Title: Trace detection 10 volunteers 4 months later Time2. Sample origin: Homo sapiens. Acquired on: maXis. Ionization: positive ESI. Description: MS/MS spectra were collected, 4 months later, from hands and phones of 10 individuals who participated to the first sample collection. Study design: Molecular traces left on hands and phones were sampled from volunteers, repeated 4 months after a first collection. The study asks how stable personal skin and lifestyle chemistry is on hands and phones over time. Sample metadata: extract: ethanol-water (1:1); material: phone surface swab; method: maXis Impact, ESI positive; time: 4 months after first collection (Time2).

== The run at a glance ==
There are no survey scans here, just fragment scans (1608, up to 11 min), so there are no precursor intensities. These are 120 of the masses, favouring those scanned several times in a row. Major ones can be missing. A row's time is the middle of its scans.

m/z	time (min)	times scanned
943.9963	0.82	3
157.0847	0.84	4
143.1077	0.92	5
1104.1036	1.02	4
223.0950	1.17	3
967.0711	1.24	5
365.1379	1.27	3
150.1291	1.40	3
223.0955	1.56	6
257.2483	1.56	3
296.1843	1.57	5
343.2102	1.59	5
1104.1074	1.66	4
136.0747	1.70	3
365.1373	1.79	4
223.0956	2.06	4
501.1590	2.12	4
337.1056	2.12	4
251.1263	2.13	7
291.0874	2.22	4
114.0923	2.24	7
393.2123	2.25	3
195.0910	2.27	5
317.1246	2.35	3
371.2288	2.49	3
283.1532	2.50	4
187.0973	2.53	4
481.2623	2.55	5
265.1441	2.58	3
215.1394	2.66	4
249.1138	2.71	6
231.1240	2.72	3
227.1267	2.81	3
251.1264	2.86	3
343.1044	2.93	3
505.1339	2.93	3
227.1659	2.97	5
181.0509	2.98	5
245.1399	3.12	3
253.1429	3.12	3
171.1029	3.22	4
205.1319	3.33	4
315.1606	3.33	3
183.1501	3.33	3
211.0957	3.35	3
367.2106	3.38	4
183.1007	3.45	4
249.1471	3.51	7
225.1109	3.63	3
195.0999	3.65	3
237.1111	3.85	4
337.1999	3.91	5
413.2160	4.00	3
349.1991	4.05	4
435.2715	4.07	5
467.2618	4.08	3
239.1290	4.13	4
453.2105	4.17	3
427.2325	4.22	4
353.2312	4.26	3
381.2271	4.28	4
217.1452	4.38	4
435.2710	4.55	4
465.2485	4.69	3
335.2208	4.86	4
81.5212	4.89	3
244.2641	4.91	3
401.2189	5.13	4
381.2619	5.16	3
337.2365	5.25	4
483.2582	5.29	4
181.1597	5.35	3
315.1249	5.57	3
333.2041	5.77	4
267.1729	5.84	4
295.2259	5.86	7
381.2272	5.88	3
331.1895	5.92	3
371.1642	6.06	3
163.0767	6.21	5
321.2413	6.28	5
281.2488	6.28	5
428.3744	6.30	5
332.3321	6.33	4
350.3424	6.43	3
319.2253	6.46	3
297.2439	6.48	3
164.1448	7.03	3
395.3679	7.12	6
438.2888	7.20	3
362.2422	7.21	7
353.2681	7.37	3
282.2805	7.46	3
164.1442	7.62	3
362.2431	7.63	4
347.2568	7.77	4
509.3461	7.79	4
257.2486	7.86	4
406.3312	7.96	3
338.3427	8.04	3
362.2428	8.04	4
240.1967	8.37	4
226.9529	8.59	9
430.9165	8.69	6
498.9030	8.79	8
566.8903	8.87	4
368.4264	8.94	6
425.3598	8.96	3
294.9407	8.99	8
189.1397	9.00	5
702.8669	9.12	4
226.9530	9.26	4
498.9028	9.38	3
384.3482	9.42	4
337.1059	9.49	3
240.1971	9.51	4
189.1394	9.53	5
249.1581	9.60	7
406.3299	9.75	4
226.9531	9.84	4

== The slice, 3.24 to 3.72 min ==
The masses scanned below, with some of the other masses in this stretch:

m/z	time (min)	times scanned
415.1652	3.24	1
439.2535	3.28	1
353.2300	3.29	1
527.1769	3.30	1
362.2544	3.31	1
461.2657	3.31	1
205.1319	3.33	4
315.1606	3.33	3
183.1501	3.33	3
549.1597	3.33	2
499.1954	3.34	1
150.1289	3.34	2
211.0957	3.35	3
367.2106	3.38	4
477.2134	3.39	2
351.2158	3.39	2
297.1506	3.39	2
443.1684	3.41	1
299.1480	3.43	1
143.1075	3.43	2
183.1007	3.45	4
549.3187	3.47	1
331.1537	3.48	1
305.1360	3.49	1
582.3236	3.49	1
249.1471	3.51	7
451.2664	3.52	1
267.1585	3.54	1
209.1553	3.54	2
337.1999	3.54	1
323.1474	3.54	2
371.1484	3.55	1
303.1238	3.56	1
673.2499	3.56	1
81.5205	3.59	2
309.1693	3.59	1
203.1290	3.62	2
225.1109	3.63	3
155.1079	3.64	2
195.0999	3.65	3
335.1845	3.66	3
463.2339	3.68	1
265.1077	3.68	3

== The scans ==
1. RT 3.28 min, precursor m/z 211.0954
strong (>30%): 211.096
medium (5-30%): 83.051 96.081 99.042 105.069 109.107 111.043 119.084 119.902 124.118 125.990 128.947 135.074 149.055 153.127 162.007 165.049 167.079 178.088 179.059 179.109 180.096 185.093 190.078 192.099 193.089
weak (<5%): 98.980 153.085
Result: Ion formula C11H15O4+; adduct and structure open. A better scan would help confirm this.

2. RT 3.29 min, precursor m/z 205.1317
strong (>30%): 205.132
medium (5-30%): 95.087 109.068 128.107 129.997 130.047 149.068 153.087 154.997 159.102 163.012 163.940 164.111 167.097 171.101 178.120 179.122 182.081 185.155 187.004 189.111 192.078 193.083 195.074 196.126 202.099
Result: Best ion formula, uncertain: C10H18N2NaO+. This ion alone may not settle the call.

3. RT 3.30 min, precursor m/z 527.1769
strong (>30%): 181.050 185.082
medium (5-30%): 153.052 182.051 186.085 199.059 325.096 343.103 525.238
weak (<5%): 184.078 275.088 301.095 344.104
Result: [M+H]+ of C24H30O13; a weak lead is COc1cc(C(=O)OCC2OC(Oc3cc(OC)c(OC)c(OC)c3)C(O)C(O)C2O)cc(OC)c1O or something close to it.
Assigned peaks: 343.103 C15H19O9+; 301.095 C13H17O8+; 199.059 C9H11O5+; 185.082 C9H13O4+; 181.050 C9H9O4+
Possible structures for C24H30O13 [M+H]+ (probability): COc1cc(C(=O)OCC2OC(Oc3cc(OC)c(OC)c(OC)c3)C(O)C(O)C2O)cc(OC)c1O (0.12); COc1cc(OC)c(OC2OC(COC(=O)c3cc(OC)c(O)c(OC)c3)C(O)C(O)C2O)c(OC)c1 (in silico) (0.04); other (0.84)

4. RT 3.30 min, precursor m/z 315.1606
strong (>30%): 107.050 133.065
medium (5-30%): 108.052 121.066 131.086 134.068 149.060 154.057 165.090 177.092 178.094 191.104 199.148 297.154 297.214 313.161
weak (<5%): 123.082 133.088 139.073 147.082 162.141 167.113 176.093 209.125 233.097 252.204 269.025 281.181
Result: Best ion formula, uncertain: C19H23O4+. A better scan would help confirm this.
Assigned peaks: 233.097 C17H13O+; 199.148 C15H19+; 177.092 C11H13O2+; 165.090 C10H13O2+; 149.060 C9H9O2+; 133.065 C9H9O+; 131.086 C10H11+; 121.066 C8H9O+; 107.050 C7H7O+
Possible structures for C19H22O4 [M+H]+ (probability): Platyphyllonol, O=C(CCc1ccc(O)cc1)CC(O)CCc1ccc(O)cc1 (0.11); other (0.89)

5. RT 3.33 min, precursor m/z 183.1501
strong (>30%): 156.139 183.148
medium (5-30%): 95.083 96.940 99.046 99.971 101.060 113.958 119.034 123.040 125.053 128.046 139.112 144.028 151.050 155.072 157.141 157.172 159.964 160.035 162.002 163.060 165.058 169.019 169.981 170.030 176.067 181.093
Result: Best ion formula, uncertain: C10H19N2O+. A better scan would help confirm this.

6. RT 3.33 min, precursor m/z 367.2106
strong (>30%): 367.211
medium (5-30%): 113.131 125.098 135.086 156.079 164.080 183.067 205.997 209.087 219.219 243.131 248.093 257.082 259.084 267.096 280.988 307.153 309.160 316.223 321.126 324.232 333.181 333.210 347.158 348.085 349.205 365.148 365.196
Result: Best ion formula, uncertain: C18H32NaO6+. This ion alone may not settle the call.

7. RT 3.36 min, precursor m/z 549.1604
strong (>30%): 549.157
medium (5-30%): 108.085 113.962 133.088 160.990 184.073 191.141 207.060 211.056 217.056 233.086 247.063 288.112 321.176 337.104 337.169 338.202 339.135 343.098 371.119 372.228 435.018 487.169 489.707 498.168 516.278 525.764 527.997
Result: Elutes with scan 3, and the two masses fit one molecule, C24H30O13, as [M+H]+ there and [M+Na]+ here. So this ion is probably C24H30NaO13+.
Assigned peaks: 549.157 C24H30NaO13+ precursor; 435.018 C16H12NaO13+; 337.104 C18H18NaO5+; 247.063 C6H15O10+; 217.056 C5H13O9+; 207.060 C9H12NaO4+

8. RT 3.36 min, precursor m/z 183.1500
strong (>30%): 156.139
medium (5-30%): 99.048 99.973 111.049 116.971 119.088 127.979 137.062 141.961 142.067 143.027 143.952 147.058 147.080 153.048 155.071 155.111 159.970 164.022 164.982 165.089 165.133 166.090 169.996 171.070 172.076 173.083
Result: Best ion formula, uncertain: C10H19N2O+. A better scan would help confirm this.

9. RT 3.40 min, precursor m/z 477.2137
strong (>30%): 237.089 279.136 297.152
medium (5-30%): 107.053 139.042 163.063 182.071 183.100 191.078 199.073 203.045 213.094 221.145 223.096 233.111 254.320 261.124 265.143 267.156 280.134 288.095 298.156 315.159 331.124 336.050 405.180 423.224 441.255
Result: Best ion formula, uncertain: C25H33O9+.
Assigned peaks: 315.159 C19H23O4+; 297.152 C12H25O8+; 279.136 C19H19O2+; 267.156 C15H23O4+; 265.143 C15H21O4+; 237.089 C16H13O2+; 223.096 C12H15O4+; 213.094 C7H17O7+; 199.073 C13H11O2+; 183.100 C10H15O3+

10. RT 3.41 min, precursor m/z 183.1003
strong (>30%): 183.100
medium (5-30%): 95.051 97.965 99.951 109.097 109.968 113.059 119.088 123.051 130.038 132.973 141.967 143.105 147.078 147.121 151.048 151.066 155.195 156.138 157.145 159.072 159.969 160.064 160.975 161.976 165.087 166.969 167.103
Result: Best ion formula, uncertain: C10H15O3+. The call may need more than this one scan. Some main peaks are unassigned, so the spectrum may be mixed.

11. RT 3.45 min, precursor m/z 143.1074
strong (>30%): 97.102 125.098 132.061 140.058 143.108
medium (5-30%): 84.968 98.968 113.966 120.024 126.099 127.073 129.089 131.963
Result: Likely formula C8H14O2 ([M+H]+, ion C8H15O2+). Some main peaks are unassigned, so the spectrum may be mixed.

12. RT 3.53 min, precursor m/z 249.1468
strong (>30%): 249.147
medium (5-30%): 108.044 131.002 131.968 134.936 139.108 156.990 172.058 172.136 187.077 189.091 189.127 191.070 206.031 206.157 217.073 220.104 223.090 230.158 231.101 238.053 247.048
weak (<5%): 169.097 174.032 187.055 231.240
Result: Best ion formula, uncertain: C15H21O3+. This ion alone may not settle the call.

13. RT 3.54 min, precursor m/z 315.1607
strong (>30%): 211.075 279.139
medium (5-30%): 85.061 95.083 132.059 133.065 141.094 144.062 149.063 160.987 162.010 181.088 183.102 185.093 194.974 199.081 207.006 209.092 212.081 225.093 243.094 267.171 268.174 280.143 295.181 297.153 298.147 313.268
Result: Best ion formula, uncertain: C19H23O4+. Some main peaks are unassigned, so the spectrum may be mixed.

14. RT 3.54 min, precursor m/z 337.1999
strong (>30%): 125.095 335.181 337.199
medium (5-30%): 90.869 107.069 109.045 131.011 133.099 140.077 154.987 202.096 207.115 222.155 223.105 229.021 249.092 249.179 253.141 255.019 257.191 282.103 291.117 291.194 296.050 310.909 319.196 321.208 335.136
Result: Best ion formula, uncertain: C19H29O5+. The call may need more than this one scan.

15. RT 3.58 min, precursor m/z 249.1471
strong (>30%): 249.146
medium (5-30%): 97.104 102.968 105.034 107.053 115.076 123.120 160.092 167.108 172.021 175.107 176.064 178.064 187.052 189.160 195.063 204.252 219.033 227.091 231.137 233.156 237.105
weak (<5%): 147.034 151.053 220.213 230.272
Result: Best ion formula, uncertain: C15H21O3+. This ion alone may not settle the call.

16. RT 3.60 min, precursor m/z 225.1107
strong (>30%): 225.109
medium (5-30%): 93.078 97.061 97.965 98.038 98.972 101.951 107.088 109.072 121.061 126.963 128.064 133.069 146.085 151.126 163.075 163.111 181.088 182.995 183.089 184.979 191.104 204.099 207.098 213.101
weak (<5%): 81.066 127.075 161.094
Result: Ion formula C10H18NaO4+; adduct and structure open. This ion alone may not settle the call.

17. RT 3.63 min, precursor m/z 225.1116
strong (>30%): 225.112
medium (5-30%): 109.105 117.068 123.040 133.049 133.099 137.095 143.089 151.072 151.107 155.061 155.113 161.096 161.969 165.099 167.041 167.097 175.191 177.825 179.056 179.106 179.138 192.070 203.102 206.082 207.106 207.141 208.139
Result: Best ion formula, uncertain: C12H17O4+. This ion alone may not settle the call.

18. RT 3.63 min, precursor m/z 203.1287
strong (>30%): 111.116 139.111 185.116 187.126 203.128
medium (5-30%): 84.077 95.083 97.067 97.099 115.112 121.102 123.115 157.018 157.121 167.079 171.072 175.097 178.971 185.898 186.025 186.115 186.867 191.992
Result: Likely formula C10H18O4 ([M+H]+, ion C10H19O4+).
Assigned peaks: 203.128 C10H19O4+ precursor; 185.116 C10H17O3+; 175.097 C8H15O4+; 157.121 C9H17O2+; 139.111 C9H15O+; 123.115 C9H15+; 121.102 C9H13+; 115.112 C7H15O+; 111.116 C8H15+
Possible structures for C10H18O4 [M+H]+ (probability): Sebacic acid, O=C(O)CCCCCCCCC(=O)O (0.11); other (0.89)

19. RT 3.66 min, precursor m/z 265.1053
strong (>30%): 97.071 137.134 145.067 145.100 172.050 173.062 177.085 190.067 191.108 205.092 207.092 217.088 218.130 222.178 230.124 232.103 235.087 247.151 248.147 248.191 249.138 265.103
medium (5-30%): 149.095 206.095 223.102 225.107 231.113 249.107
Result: Ion formula C14H17O5+; adduct and structure open. A better scan would help confirm this. Some main peaks are unassigned, so the spectrum may be mixed.

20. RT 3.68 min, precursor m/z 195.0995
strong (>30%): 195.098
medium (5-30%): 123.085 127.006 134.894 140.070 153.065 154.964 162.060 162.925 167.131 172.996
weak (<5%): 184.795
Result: Best ion formula, uncertain: C9H16NaO3+. This ion alone may not settle the call. Some main peaks are unassigned, so the spectrum may be mixed.

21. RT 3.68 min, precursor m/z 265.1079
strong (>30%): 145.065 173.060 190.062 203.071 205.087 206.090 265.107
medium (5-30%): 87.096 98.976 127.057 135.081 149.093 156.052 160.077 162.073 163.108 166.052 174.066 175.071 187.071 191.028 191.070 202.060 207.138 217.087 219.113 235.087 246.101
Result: Best ion formula, uncertain: C14H17O5+.

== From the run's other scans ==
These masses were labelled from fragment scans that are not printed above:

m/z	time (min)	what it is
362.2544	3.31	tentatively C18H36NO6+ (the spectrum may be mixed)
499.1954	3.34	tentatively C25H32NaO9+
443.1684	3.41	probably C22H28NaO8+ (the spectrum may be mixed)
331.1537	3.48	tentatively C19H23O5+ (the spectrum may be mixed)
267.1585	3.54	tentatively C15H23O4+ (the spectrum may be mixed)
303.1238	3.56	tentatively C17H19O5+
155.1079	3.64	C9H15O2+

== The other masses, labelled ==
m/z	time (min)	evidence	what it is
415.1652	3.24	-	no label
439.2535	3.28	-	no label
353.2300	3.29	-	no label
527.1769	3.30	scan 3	tentatively COc1cc(C(=O)OCC2OC(Oc3cc(OC)c(OC)c(OC)c3)C(O)C(O)C2O)cc(OC)c1O or an isomer, C24H30O13 [M+H]+
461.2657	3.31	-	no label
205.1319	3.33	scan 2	tentatively C10H18N2NaO+
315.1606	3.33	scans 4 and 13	tentatively C19H23O4+
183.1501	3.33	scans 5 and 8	tentatively C10H19N2O+
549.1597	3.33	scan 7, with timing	probably [M+Na]+ of the molecule that gives 527.1769 (C24H30O13)
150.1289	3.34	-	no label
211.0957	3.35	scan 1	probably C11H15O4+
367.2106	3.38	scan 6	tentatively C18H32NaO6+
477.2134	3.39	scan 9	tentatively C25H33O9+
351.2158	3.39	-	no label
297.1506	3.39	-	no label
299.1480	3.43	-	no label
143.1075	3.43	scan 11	probably C8H14O2 [M+H]+ (the spectrum may be mixed)
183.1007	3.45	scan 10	tentatively C10H15O3+ (the spectrum may be mixed)
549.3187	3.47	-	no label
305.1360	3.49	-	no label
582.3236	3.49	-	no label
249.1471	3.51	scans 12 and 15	tentatively C15H21O3+
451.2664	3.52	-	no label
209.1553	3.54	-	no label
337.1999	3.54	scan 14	tentatively C19H29O5+
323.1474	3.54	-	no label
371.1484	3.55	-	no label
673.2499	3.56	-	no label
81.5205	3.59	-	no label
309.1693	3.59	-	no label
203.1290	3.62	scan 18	probably C10H18O4 [M+H]+
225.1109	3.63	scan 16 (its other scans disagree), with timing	probably [M+Na]+ of the molecule that gives 203.1290 (C10H18O4)
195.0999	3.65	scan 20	tentatively C9H16NaO3+ (the spectrum may be mixed)
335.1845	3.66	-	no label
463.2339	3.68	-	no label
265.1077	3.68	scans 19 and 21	probably C14H17O5+ (the spectrum may be mixed)

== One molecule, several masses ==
- At 3.30 min, 2 masses probably come from one molecule, tentatively COc1cc(C(=O)OCC2OC(Oc3cc(OC)c(OC)c(OC)c3)C(O)C(O)C2O)cc(OC)c1O or an isomer (C24H30O13): 527.1769 [M+H]+ and 549.1597 [M+Na]+.
- At 3.62 min, 2 masses probably come from one molecule, C10H18O4: 203.1290 [M+H]+ and 225.1109 [M+Na]+.